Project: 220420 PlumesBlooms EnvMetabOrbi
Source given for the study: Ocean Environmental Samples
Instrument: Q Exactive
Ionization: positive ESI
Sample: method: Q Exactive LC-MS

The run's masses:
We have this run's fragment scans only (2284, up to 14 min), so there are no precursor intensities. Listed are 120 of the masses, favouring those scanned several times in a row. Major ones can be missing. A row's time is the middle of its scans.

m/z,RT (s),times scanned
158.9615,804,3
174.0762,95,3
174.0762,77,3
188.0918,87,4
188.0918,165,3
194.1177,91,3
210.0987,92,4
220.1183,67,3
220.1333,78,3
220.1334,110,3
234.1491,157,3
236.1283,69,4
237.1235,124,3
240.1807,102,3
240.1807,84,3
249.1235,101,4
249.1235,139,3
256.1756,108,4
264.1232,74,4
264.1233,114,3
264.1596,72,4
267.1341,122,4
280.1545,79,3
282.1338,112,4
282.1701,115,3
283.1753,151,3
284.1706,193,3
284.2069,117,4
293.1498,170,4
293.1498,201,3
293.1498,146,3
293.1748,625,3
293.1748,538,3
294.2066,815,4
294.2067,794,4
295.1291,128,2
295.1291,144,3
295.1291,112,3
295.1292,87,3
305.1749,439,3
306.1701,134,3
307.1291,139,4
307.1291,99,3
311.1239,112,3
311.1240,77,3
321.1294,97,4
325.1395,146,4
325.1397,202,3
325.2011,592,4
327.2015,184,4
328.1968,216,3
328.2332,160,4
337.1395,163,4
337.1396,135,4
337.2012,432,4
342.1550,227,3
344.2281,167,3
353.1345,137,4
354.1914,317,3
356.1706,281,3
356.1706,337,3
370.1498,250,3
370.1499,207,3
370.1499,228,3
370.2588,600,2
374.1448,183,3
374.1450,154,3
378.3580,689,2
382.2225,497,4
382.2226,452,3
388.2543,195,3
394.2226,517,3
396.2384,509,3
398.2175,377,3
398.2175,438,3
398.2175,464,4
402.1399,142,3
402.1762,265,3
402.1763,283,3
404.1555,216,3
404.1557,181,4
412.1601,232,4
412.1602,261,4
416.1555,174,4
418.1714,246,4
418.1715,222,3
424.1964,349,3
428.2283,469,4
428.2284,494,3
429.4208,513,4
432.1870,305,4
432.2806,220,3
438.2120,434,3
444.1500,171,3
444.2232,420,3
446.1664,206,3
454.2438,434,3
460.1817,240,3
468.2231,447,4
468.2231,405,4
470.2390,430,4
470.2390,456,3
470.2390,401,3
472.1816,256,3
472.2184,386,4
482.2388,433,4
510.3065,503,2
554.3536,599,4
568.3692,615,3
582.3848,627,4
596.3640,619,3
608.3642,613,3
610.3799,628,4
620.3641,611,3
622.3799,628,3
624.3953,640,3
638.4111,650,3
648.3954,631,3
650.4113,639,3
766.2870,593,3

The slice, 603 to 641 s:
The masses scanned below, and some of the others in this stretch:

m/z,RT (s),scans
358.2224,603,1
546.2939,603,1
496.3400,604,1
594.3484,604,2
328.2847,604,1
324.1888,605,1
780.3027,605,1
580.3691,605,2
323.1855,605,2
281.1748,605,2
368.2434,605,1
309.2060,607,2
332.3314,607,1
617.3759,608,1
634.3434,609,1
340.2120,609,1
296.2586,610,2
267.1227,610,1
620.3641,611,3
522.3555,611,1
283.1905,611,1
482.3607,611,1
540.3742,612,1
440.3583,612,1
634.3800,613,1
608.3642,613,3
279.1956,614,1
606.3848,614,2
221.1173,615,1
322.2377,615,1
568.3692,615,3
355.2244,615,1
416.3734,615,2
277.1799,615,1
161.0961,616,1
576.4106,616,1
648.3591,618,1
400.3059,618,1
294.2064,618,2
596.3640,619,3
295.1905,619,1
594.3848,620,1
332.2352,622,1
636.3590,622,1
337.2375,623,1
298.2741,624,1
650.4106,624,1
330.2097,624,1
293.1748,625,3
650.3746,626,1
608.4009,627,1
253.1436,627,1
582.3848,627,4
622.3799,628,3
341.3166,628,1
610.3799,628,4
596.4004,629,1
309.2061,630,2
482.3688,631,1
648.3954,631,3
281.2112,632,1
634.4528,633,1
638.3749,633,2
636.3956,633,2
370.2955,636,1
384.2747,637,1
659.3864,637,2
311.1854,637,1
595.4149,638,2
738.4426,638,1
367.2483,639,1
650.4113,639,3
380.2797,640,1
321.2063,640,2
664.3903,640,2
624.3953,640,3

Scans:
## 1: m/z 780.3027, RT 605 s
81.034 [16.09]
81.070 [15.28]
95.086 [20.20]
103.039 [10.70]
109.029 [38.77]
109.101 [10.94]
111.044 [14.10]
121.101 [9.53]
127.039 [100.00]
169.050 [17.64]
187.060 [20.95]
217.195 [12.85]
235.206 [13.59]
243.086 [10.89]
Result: Low-mass fragments fit 169.050 C8H9O4+, 127.039 C6H7O3+, 121.101 C9H13+, 111.044 C6H7O2+, 109.101 C8H13+, 109.029 C6H5O2+, 103.039 C4H7O3+, 95.086 C7H11+, 81.070 C6H9+, 81.034 C5H5O+.

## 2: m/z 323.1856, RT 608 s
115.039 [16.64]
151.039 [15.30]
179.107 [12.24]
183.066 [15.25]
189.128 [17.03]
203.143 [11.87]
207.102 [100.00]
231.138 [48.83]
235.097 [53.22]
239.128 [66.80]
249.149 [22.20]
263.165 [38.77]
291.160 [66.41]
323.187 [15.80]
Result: C18H27O5+; most likely C18H26O5 as [M+H]+. No structure assigned. (p = 0.87).
Peak assignments:
115.039 C5H7O3+
151.039 C8H7O3+ (loss of C10H20O2)
179.107 C11H15O2+ (loss of C7H12O3)
183.066 C9H11O4+ (loss of C9H16O)
189.128 C13H17O+ (loss of C5H10O4)
203.143 C14H19O+ (loss of C4H8O4)
207.102 C12H15O3+ (loss of C6H12O2)
231.138 C15H19O2+ (loss of C3H8O3)
235.097 C13H15O4+ (loss of C5H12O)
239.128 C13H19O4+ (loss of C5H8O)
249.149 C15H21O3+ (loss of C3H6O2)
263.165 C16H23O3+ (loss of C2H4O2)
291.160 C17H23O4+ (loss of CH4O)
323.187 C18H27O5+ precursor

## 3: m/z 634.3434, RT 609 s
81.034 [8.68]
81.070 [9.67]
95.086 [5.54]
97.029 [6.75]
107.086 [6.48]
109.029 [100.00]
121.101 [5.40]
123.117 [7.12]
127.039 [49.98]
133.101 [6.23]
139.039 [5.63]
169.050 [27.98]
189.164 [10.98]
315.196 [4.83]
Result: C30H52NO13+; most likely C30H48O13 as [M+NH4]+. No structure assigned. (p = 0.70).
Peak assignments:
81.034 C5H5O+
81.070 C6H9+
95.086 C7H11+
97.029 C5H5O2+
107.086 C8H11+
109.029 C6H5O2+
121.101 C9H13+
123.117 C9H15+
127.039 C6H7O3+
133.101 C10H13+
139.039 C7H7O3+
169.050 C8H9O4+
189.164 C14H21+
315.196 C20H27O3+
Ranked candidates for C30H48O13 [M+NH4]+:
10% CC(=O)OCC1OC2OC(C)CC=CCC=CCCCCCCCC(=O)OC3C(CO)OC(OC2C(O)C1O)C(O)C3O
90% other

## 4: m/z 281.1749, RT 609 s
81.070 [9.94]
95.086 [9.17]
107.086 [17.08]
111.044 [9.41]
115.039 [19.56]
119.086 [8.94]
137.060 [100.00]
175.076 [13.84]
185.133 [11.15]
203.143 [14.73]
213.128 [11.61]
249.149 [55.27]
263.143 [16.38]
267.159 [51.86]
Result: C16H25O4+; most likely C16H24O4 as [M+H]+. No structure assigned. (p = 0.85).
Peak assignments:
81.070 C6H9+
95.086 C7H11+ (loss of C9H14O4)
107.086 C8H11+ (loss of C8H14O4)
111.044 C6H7O2+ (loss of C10H18O2)
115.039 C5H7O3+ (loss of C11H18O)
119.086 C9H11+ (loss of C7H14O4)
137.060 C8H9O2+ (loss of C8H16O2)
185.133 C14H17+
203.143 C14H19O+ (loss of C2H6O3)
213.128 C15H17O+
249.149 C15H21O3+ (loss of CH4O)
267.159 C15H23O4+ (loss of CH2)

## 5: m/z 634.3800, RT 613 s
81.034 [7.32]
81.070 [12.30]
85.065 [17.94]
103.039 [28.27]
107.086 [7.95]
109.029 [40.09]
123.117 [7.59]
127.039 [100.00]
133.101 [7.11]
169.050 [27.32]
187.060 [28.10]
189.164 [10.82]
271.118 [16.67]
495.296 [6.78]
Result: C31H56NO12+; most likely C31H52O12 as [M+NH4]+. No structure assigned. (p = 0.84).
Peak assignments:
81.034 C5H5O+
81.070 C6H9+
85.065 C5H9O+
103.039 C4H7O3+
107.086 C8H11+
109.029 C6H5O2+
123.117 C9H15+
127.039 C6H7O3+
133.101 C10H13+
169.050 C8H9O4+
187.060 C8H11O5+
189.164 C14H21+
271.118 C13H19O6+

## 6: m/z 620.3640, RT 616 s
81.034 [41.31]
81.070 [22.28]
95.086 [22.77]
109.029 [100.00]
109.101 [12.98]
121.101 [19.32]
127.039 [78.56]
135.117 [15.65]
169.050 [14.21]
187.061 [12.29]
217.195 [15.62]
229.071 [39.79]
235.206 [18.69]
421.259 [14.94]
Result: C30H54NO12+; most likely C30H50O12 as [M+NH4]+. No structure assigned. (p = 0.95).
Peak assignments:
81.034 C5H5O+
81.070 C6H9+
95.086 C7H11+
109.029 C6H5O2+
109.101 C8H13+
121.101 C9H13+
127.039 C6H7O3+
135.117 C10H15+
169.050 C8H9O4+
187.061 C8H11O5+
217.195 C16H25+
229.071 C10H13O6+
235.206 C16H27O+

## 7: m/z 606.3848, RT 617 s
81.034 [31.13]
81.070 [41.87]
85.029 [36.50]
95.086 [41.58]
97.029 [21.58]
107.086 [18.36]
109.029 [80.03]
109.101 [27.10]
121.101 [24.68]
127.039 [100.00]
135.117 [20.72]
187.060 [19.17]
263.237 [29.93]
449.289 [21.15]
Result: C30H56NO11+; most likely C30H52O11 as [M+NH4]+. No structure assigned. (p = 0.93).
Peak assignments:
81.034 C5H5O+
81.070 C6H9+
85.029 C4H5O2+
95.086 C7H11+
97.029 C5H5O2+
107.086 C8H11+
109.029 C6H5O2+
109.101 C8H13+
121.101 C9H13+
127.039 C6H7O3+
135.117 C10H15+
187.060 C8H11O5+
263.237 C18H31O+

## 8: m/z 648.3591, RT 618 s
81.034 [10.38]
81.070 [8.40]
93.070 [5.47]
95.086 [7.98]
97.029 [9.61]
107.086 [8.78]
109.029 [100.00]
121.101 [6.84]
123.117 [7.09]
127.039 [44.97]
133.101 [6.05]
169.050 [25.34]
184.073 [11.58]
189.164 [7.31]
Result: Best ion formula, uncertain: C31H54NO13+. (p = 0.59).
Peak assignments:
81.034 C5H5O+
81.070 C6H9+
93.070 C7H9+
95.086 C7H11+
97.029 C5H5O2+
107.086 C8H11+
109.029 C6H5O2+
121.101 C9H13+
123.117 C9H15+
127.039 C6H7O3+
133.101 C10H13+
169.050 C8H9O4+
189.164 C14H21+

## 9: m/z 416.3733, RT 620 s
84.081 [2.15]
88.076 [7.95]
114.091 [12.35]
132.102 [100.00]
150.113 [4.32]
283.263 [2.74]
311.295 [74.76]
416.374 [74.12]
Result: Ion formula C24H50NO4+; adduct and structure open. (p = 1.00). Class: Fatty Acyls.
Peak assignments:
88.076 C4H10NO+
114.091 C6H12NO+
132.102 C6H14NO2+
150.113 C6H16NO3+
311.295 C20H39O2+ (loss of C4H11NO2)
416.374 C24H50NO4+ precursor

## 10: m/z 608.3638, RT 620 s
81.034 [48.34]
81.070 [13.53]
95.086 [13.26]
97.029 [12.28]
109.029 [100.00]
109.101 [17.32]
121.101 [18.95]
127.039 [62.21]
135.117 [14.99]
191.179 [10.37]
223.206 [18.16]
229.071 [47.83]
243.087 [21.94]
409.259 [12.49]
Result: C29H54NO12+; most likely C29H50O12 as [M+NH4]+. No structure assigned. (p = 0.96).
Peak assignments:
81.034 C5H5O+
81.070 C6H9+
95.086 C7H11+
97.029 C5H5O2+
109.029 C6H5O2+
109.101 C8H13+
121.101 C9H13+
127.039 C6H7O3+
135.117 C10H15+
191.179 C14H23+
223.206 C15H27O+
229.071 C10H13O6+
243.087 C11H15O6+

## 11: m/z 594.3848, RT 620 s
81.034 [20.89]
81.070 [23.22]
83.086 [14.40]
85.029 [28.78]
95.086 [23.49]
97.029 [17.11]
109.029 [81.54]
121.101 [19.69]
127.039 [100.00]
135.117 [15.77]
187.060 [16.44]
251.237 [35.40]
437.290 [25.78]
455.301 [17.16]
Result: Low-mass fragments fit 135.117 C10H15+, 127.039 C6H7O3+, 121.101 C9H13+, 109.029 C6H5O2+, 97.029 C5H5O2+, 95.086 C7H11+, 85.029 C4H5O2+, 83.086 C6H11+, 81.070 C6H9+, 81.034 C5H5O+.

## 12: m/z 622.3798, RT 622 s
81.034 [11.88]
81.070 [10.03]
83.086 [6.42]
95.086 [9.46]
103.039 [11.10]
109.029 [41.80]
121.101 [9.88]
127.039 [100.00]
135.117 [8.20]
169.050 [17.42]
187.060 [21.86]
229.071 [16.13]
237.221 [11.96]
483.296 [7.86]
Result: C30H56NO12+; most likely C30H52O12 as [M+NH4]+. No structure assigned. (p = 0.97).
Peak assignments:
81.034 C5H5O+
81.070 C6H9+
83.086 C6H11+
95.086 C7H11+
103.039 C4H7O3+
109.029 C6H5O2+
121.101 C9H13+
127.039 C6H7O3+
135.117 C10H15+
169.050 C8H9O4+
187.060 C8H11O5+
229.071 C10H13O6+
237.221 C16H29O+

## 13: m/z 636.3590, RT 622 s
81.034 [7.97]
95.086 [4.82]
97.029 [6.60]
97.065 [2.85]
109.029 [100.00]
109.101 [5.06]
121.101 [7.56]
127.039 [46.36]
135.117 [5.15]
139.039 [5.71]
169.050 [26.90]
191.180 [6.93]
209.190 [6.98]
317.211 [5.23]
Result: C30H54NO13+; most likely C30H50O13 as [M+NH4]+. No structure assigned. (p = 0.86).
Peak assignments:
81.034 C5H5O+
95.086 C7H11+
97.029 C5H5O2+
109.029 C6H5O2+
109.101 C8H13+
121.101 C9H13+
127.039 C6H7O3+
135.117 C10H15+
139.039 C7H7O3+
169.050 C8H9O4+
191.180 C14H23+
209.190 C14H25O+
317.211 C20H29O3+

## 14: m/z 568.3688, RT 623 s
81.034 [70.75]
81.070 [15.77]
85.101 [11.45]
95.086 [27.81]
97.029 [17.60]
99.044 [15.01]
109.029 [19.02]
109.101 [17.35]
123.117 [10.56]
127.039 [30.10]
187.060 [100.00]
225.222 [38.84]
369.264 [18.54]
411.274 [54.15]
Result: C27H54NO11+; most likely C27H50O11 as [M+NH4]+. No structure assigned. (p = 0.99). Class: Saccharolipids.
Peak assignments:
81.034 C5H5O+
81.070 C6H9+
85.101 C6H13+
95.086 C7H11+
97.029 C5H5O2+
99.044 C5H7O2+
109.029 C6H5O2+
109.101 C8H13+
123.117 C9H15+
127.039 C6H7O3+
187.060 C8H11O5+
225.222 C15H29O+

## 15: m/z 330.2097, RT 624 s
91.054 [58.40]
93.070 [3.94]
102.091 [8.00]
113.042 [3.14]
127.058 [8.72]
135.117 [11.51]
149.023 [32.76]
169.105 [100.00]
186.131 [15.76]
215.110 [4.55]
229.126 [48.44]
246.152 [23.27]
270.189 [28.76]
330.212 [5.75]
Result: C17H32NO3S+; most likely C17H31NO3S as [M+H]+. No structure assigned. (p = 0.89).
Peak assignments:
91.054 C7H7+
102.091 C5H12NO+
127.058 C7H11S+
135.117 C10H15+ (loss of C7H17NO3S)
169.105 C10H17S+ (loss of C7H15NO3)
186.131 C10H20NS+ (loss of C7H12O3)
215.110 C11H19O2S+ (loss of C6H13NO)
229.126 C12H21O2S+ (loss of C5H11NO)
246.152 C12H24NO2S+ (loss of C5H8O)
270.189 C15H28NOS+ (loss of C2H4O2)
330.212 C17H32NO3S+ precursor

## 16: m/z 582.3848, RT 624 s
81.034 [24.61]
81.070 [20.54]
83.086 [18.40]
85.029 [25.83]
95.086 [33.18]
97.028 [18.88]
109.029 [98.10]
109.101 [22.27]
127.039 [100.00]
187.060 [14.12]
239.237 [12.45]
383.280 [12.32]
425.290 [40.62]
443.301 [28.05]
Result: Tentatively CCCCCCCCCCCCCCCC(=O)OC1C(O)C(COC(C)=O)OC(OCC(O)C(O)CO)C1O or a related isomer (C28H52O11, [M+NH4]+). (p = 0.52). Class: Saccharolipids.
Peak assignments:
81.034 C5H5O+
81.070 C6H9+
83.086 C6H11+
85.029 C4H5O2+
95.086 C7H11+
97.028 C5H5O2+
109.029 C6H5O2+
109.101 C8H13+
127.039 C6H7O3+
187.060 C8H11O5+
239.237 C16H31O+

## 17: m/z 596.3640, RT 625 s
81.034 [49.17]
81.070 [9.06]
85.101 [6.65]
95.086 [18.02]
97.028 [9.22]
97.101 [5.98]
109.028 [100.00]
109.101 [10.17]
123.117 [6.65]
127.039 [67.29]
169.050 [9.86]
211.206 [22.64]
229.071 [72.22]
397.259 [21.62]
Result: C28H54NO12+; most likely C28H50O12 as [M+NH4]+. No structure assigned. (p = 0.99). Class: Saccharolipids.
Peak assignments:
81.034 C5H5O+
81.070 C6H9+
85.101 C6H13+
95.086 C7H11+
97.028 C5H5O2+
97.101 C7H13+
109.028 C6H5O2+
109.101 C8H13+
123.117 C9H15+
127.039 C6H7O3+
169.050 C8H9O4+
211.206 C14H27O+
229.071 C10H13O6+
Ranked candidates for C28H50O12 [M+NH4]+:
7% Ustilipid F3, CCCCCCCCCCCCCC(=O)OC1C(OC(C)=O)C(CO)OC(OCC(O)C(O)CO)C1OC(C)=O
3% CCCCCCCCCCCCCC(=O)OC1C(O)C(COC(C)=O)OC(OCC(O)C(O)CO)C1OC(C)=O (in silico)
90% other

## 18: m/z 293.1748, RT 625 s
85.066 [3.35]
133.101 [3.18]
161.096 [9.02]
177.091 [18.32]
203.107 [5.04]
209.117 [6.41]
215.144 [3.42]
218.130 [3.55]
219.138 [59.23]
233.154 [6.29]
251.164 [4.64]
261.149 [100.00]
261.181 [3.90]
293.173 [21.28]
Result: C17H25O4+; most likely C17H24O4 as [M+H]+. No structure assigned. (p = 0.85).
Peak assignments:
161.096 C11H13O+ (loss of C6H12O3)
177.091 C11H13O2+ (loss of C6H12O2)
203.107 C13H15O2+ (loss of C4H10O2)
209.117 C12H17O3+ (loss of C5H8O)
219.138 C14H19O2+ (loss of C3H6O2)
233.154 C15H21O2+ (loss of C2H4O2)
251.164 C15H23O3+ (loss of C2H2O)
261.149 C16H21O3+ (loss of CH4O)
293.173 C17H25O4+ precursor

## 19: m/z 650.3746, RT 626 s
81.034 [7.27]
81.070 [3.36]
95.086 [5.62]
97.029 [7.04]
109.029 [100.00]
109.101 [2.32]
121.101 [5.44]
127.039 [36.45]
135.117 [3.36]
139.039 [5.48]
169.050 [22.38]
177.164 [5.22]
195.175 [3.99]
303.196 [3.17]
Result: C31H56NO13+; most likely C31H52O13 as [M+NH4]+. No structure assigned. (p = 0.98).
Peak assignments:
81.034 C5H5O+
95.086 C7H11+
97.029 C5H5O2+
109.029 C6H5O2+
121.101 C9H13+
127.039 C6H7O3+
139.039 C7H7O3+
169.050 C8H9O4+
177.164 C13H21+

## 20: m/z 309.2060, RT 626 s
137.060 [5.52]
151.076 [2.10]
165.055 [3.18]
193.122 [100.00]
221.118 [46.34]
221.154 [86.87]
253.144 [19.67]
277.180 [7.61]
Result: C18H29O4+; most likely C18H28O4 as [M+H]+. No structure assigned. (p = 0.84).
Peak assignments:
137.060 C8H9O2+ (loss of C10H20O2)
193.122 C12H17O2+ (loss of C6H12O2)
221.154 C14H21O2+ (loss of C4H8O2)
253.144 C14H21O4+ (loss of C4H8)
277.180 C17H25O3+ (loss of CH4O)

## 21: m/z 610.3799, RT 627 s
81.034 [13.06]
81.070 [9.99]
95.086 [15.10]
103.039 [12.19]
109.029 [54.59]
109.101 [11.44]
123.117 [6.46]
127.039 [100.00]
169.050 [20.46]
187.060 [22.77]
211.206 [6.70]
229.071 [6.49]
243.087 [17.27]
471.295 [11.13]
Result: C29H56NO12+; most likely C29H52O12 as [M+NH4]+. No structure assigned. (p = 0.96). Class: Saccharolipids.
Peak assignments:
81.034 C5H5O+
81.070 C6H9+
95.086 C7H11+
103.039 C4H7O3+
109.029 C6H5O2+
109.101 C8H13+
123.117 C9H15+
127.039 C6H7O3+
169.050 C8H9O4+
187.060 C8H11O5+
211.206 C14H27O+
229.071 C10H13O6+
243.087 C11H15O6+

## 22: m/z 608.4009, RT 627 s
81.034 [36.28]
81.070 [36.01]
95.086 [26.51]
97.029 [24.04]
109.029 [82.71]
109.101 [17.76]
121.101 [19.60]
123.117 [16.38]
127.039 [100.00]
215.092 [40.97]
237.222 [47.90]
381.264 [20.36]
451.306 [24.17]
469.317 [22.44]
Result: Low-mass fragments fit 127.039 C6H7O3+, 123.117 C9H15+, 121.101 C9H13+, 109.101 C8H13+, 109.029 C6H5O2+, 97.029 C5H5O2+, 95.086 C7H11+, 81.070 C6H9+, 81.034 C5H5O+.

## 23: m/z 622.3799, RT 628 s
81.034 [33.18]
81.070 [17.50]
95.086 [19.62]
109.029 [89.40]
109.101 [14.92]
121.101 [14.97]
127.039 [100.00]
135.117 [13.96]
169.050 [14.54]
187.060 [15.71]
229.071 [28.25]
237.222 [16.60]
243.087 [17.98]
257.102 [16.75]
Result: C30H56NO12+; most likely C30H52O12 as [M+NH4]+. No structure assigned. (p = 0.99). Class: Saccharolipids.
Peak assignments:
81.034 C5H5O+
81.070 C6H9+
95.086 C7H11+
109.029 C6H5O2+
109.101 C8H13+
121.101 C9H13+
127.039 C6H7O3+
135.117 C10H15+
169.050 C8H9O4+
187.060 C8H11O5+
229.071 C10H13O6+
237.222 C16H29O+
243.087 C11H15O6+
257.102 C12H17O6+

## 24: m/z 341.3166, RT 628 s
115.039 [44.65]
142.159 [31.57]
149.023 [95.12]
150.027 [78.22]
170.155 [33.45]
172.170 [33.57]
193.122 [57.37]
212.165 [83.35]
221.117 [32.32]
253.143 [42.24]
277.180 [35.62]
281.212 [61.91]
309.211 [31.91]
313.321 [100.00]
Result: C20H41N2O2+; most likely C20H40N2O2 as [M+H]+. No structure assigned.

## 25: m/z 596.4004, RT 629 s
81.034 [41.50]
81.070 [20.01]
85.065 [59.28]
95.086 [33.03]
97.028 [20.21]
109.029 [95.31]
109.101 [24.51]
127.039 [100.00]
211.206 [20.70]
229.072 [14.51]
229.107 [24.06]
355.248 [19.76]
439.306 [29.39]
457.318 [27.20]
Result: Best ion formula, uncertain: C29H58NO11+. (p = 0.57).
Peak assignments:
81.034 C5H5O+
81.070 C6H9+
85.065 C5H9O+
95.086 C7H11+
97.028 C5H5O2+
109.029 C6H5O2+
109.101 C8H13+
127.039 C6H7O3+
211.206 C14H27O+
229.107 C11H17O5+
Ranked candidates for C29H54O11 [M+NH4]+:
6% CCCCCCCCC(C)CCCCCCCC(=O)OC1C(O)C(O)C(O)C(O)C1OC1OCC(O)C(O)C1O
6% CC(C)CCCCCCCCCCCCCCC(=O)OC1C(O)C(O)C(O)C(O)C1OC1OCC(O)C(O)C1O
88% other

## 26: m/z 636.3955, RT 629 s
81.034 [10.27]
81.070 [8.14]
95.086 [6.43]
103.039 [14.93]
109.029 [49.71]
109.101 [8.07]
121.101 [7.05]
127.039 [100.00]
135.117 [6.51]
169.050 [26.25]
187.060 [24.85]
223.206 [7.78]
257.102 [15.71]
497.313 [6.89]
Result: C31H58NO12+; most likely C31H54O12 as [M+NH4]+. No structure assigned. (p = 0.95).
Peak assignments:
81.034 C5H5O+
81.070 C6H9+
95.086 C7H11+
103.039 C4H7O3+
109.029 C6H5O2+
109.101 C8H13+
121.101 C9H13+
127.039 C6H7O3+
135.117 C10H15+
169.050 C8H9O4+
187.060 C8H11O5+
223.206 C15H27O+
257.102 C12H17O6+

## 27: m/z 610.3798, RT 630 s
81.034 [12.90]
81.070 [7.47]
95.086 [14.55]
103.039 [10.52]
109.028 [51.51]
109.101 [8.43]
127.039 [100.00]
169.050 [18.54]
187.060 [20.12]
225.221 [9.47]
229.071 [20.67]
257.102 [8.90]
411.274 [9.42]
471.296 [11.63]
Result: C29H56NO12+; most likely C29H52O12 as [M+NH4]+. No structure assigned. (p = 0.96). Class: Saccharolipids.
Peak assignments:
81.034 C5H5O+
81.070 C6H9+
95.086 C7H11+
103.039 C4H7O3+
109.028 C6H5O2+
109.101 C8H13+
127.039 C6H7O3+
169.050 C8H9O4+
187.060 C8H11O5+
225.221 C15H29O+
229.071 C10H13O6+
257.102 C12H17O6+

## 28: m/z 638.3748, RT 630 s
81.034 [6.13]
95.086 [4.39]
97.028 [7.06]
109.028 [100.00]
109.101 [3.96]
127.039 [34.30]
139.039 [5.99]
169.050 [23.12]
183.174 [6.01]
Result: [M+NH4]+ of C30H52O13; probably CCCCCCCCCCCCCC(=O)OC1C(OC(C)=O)C(COC(C)=O)OC(OCC(O)C(O)CO)C1OC(C)=O or a near isomer. (p = 0.72). Class: Saccharolipids.
Peak assignments:
81.034 C5H5O+
95.086 C7H11+
97.028 C5H5O2+
109.028 C6H5O2+
127.039 C6H7O3+
139.039 C7H7O3+
169.050 C8H9O4+
183.174 C12H23O+

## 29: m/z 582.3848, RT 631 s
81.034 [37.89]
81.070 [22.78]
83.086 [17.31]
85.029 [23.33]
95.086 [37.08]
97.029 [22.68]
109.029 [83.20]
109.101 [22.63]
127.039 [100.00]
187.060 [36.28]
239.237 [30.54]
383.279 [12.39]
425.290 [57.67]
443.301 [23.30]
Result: Tentatively CCCCCCCCCCCCCCCC(=O)OC1C(O)C(COC(C)=O)OC(OCC(O)C(O)CO)C1O or a related isomer (C28H52O11, [M+NH4]+). (p = 0.50). Class: Saccharolipids.
Peak assignments:
81.034 C5H5O+
81.070 C6H9+
83.086 C6H11+
85.029 C4H5O2+
95.086 C7H11+
97.029 C5H5O2+
109.029 C6H5O2+
109.101 C8H13+
127.039 C6H7O3+
187.060 C8H11O5+
239.237 C16H31O+

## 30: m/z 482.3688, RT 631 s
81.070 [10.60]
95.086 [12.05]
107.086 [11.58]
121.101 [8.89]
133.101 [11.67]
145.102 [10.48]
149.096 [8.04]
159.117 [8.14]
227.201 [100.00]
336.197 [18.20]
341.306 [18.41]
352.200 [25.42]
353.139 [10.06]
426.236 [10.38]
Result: Formula candidates: C24H52NO8+, score 0.54. The first would be C24H48O8 as [M+NH4]+. If C24H52NO8+: fragment formulas: 341.306 C21H41O3+, 227.201 C14H27O2+, 159.117 C12H15+, 149.096 C10H13O+, 145.102 C11H13+, 133.101 C10H13+, 121.101 C9H13+, 107.086 C8H11+, 95.086 C7H11+, 81.070 C6H9+.

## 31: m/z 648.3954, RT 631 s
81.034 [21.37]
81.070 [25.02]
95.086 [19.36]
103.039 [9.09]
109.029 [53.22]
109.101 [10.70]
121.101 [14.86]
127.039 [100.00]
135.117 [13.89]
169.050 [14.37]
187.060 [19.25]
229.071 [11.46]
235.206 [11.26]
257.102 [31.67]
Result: C32H58NO12+; most likely C32H54O12 as [M+NH4]+. No structure assigned. (p = 0.95).
Peak assignments:
81.034 C5H5O+
81.070 C6H9+
95.086 C7H11+
103.039 C4H7O3+
109.029 C6H5O2+
109.101 C8H13+
121.101 C9H13+
127.039 C6H7O3+
135.117 C10H15+
169.050 C8H9O4+
187.060 C8H11O5+
229.071 C10H13O6+
235.206 C16H27O+
257.102 C12H17O6+

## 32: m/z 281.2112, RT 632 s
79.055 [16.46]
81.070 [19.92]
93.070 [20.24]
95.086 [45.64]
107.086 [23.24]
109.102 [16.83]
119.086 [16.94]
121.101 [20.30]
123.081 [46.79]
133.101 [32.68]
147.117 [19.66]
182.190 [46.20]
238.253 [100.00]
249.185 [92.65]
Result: Ion formula C17H29O3+; adduct and structure open. (p = 0.97).
Peak assignments:
79.055 C6H7+
81.070 C6H9+
93.070 C7H9+ (loss of C10H20O3)
95.086 C7H11+ (loss of C10H18O3)
107.086 C8H11+ (loss of C9H18O3)
109.102 C8H13+ (loss of C9H16O3)
119.086 C9H11+ (loss of C8H18O3)
121.101 C9H13+ (loss of C8H16O3)
123.081 C8H11O+ (loss of C9H18O2)
133.101 C10H13+ (loss of C7H16O3)
147.117 C11H15+ (loss of C6H14O3)
249.185 C16H25O2+ (loss of CH4O)

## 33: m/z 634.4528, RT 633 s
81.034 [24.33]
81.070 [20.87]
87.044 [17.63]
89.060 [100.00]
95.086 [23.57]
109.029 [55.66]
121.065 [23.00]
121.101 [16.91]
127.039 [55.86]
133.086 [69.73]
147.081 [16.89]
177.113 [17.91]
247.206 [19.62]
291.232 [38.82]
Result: Likely Nonoxynol-9, CCCCCCCCCc1ccc(OCCOCCOCCOCCOCCOCCOCCOCCOCCO)cc1 (C33H60O10, [M+NH4]+). (p = 0.78).
Peak assignments:
81.034 C5H5O+
81.070 C6H9+
87.044 C4H7O2+
89.060 C4H9O2+
95.086 C7H11+
109.029 C6H5O2+
121.065 C8H9O+
121.101 C9H13+
127.039 C6H7O3+
133.086 C6H13O3+
147.081 C10H11O+
177.113 C8H17O4+
247.206 C17H27O+
291.232 C19H31O2+
Ranked candidates for C33H60O10 [M+NH4]+:
78% Nonoxynol-9, CCCCCCCCCc1ccc(OCCOCCOCCOCCOCCOCCOCCOCCOCCO)cc1
4% CCCCCCCCCc1ccccc1OCCOCCOCCOCCOCCOCCOCCOCCOCCO
3% CCC(C)CCC(CC)c1ccc(OCCOCCOCCOCCOCCOCCOCCOCCOCCO)cc1
15% other

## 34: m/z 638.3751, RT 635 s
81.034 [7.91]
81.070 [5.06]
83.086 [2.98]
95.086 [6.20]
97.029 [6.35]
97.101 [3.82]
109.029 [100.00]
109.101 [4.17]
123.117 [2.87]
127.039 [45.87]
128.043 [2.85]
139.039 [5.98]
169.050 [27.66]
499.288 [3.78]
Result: [M+NH4]+ of C30H52O13; probably CCCCCCCCCCCCCC(=O)OC1C(OC(C)=O)C(COC(C)=O)OC(OCC(O)C(O)CO)C1OC(C)=O or a near isomer. (p = 0.71). Class: Saccharolipids.
Peak assignments:
81.034 C5H5O+
81.070 C6H9+
95.086 C7H11+
97.029 C5H5O2+
109.029 C6H5O2+
109.101 C8H13+
127.039 C6H7O3+
139.039 C7H7O3+
169.050 C8H9O4+

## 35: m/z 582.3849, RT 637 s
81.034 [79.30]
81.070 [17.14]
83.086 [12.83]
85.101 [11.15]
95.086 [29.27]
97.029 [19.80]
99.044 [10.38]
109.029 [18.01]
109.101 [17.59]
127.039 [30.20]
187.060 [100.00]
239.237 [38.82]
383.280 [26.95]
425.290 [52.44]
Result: Tentatively CCCCCCCCCCCCCCCC(=O)OC1C(O)C(COC(C)=O)OC(OCC(O)C(O)CO)C1O or a related isomer (C28H52O11, [M+NH4]+). (p = 0.51). Class: Saccharolipids.
Peak assignments:
81.034 C5H5O+
81.070 C6H9+
83.086 C6H11+
85.101 C6H13+
95.086 C7H11+
97.029 C5H5O2+
99.044 C5H7O2+
109.029 C6H5O2+
109.101 C8H13+
127.039 C6H7O3+
187.060 C8H11O5+
239.237 C16H31O+

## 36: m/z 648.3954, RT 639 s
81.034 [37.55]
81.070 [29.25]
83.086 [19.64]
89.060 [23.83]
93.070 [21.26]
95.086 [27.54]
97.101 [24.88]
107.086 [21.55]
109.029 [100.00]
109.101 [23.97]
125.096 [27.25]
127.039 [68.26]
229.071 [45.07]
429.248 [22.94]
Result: Best ion formula, uncertain: C32H58NO12+. (p = 0.59).
Peak assignments:
81.034 C5H5O+
81.070 C6H9+
83.086 C6H11+
89.060 C4H9O2+
93.070 C7H9+
95.086 C7H11+
97.101 C7H13+
107.086 C8H11+
109.029 C6H5O2+
109.101 C8H13+
125.096 C8H13O+
127.039 C6H7O3+
229.071 C10H13O6+
429.248 C22H37O8+
Ranked candidates for C32H54O12 [M+NH4]+:
10% CCCCCCCCCCCCCC=CC=CC=CC(=O)OCC1(OC2OC(CO)C(O)C(O)C2O)OC(CO)C(O)C1O
5% CCCCCCCCCCCCCC=CC=CC=CC(=O)OC1C(O)C(CO)OC1(CO)OC1OC(CO)C(O)C(O)C1O
4% CC(=CCOC1OC(CO)C(O)C(O)C1O)CCC1(C)C(C)CC(OC2OC(CO)C(O)C(O)C2O)C2(C)C(C)=CCCC12
81% other

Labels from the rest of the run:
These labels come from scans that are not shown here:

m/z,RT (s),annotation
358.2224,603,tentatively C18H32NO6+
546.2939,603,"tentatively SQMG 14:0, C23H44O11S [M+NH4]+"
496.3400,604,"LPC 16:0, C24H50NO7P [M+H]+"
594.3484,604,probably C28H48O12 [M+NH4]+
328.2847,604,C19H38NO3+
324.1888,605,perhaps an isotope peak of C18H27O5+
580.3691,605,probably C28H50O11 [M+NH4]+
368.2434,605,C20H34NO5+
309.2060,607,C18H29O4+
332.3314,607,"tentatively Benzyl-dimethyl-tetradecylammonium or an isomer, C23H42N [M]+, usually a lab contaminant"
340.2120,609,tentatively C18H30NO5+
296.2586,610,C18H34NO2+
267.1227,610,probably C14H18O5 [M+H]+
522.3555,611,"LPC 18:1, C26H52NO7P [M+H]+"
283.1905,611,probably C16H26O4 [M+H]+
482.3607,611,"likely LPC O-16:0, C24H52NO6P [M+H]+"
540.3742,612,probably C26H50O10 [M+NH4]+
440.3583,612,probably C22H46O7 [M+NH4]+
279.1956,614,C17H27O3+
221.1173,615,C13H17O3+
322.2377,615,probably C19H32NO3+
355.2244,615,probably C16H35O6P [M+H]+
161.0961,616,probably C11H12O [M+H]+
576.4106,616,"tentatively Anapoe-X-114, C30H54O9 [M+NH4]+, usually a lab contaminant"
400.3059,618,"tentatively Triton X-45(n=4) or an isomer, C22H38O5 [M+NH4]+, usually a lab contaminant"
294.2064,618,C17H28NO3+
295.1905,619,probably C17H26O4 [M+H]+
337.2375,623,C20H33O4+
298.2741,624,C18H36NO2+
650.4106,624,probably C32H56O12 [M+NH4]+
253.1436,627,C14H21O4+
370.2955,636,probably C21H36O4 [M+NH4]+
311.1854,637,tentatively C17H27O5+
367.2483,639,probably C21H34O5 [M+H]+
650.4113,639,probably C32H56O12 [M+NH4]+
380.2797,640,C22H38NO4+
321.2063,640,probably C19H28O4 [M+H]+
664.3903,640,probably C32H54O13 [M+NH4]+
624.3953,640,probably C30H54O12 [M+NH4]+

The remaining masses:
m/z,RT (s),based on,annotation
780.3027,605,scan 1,not assigned
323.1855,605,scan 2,probably C18H26O5 [M+H]+
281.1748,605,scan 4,probably C16H24O4 [M+H]+
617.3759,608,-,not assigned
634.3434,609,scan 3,probably C30H48O13 [M+NH4]+
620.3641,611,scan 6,probably C30H50O12 [M+NH4]+
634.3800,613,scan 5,probably C31H52O12 [M+NH4]+
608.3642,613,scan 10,probably C29H50O12 [M+NH4]+
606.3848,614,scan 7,probably C30H52O11 [M+NH4]+
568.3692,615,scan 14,probably C27H50O11 [M+NH4]+
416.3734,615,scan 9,C24H50NO4+
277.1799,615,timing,probably [M+H-H2O]+ of the molecule that gives 295.1905 (C17H26O4)
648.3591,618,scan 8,tentatively C31H54NO13+
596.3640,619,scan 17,probably C28H50O12 [M+NH4]+
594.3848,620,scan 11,not assigned
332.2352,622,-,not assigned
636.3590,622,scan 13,probably C30H50O13 [M+NH4]+
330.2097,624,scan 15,probably C17H31NO3S [M+H]+
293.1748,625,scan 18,probably C17H24O4 [M+H]+
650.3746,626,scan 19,probably C31H52O13 [M+NH4]+
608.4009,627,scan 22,not assigned
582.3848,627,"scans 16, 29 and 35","tentatively CCCCCCCCCCCCCCCC(=O)OC1C(O)C(COC(C)=O)OC(OCC(O)C(O)CO)C1O or an isomer, C28H52O11 [M+NH4]+"
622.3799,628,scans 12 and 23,probably C30H52O12 [M+NH4]+
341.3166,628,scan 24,probably C20H40N2O2 [M+H]+
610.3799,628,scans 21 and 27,probably C29H52O12 [M+NH4]+
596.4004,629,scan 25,tentatively C29H58NO11+
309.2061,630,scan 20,probably C18H28O4 [M+H]+
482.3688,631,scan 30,not assigned
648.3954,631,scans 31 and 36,probably C32H54O12 [M+NH4]+
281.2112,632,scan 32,C17H29O3+
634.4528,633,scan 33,"likely Nonoxynol-9, C33H60O10 [M+NH4]+, usually a lab contaminant"
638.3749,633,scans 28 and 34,"likely CCCCCCCCCCCCCC(=O)OC1C(OC(C)=O)C(COC(C)=O)OC(OCC(O)C(O)CO)C1OC(C)=O or an isomer, C30H52O13 [M+NH4]+"
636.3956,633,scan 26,probably C31H54O12 [M+NH4]+
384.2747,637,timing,probably [M+NH4]+ of the molecule that gives 367.2483 (C21H34O5)
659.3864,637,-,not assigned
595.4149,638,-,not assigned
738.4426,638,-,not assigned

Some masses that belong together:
- At 619 s, 2 masses probably come from one molecule, C17H26O4: 295.1905 [M+H]+ and 277.1799 [M+H-H2O]+.
- At 639 s, 2 masses probably come from one molecule, C21H34O5: 367.2483 [M+H]+ and 384.2747 [M+NH4]+.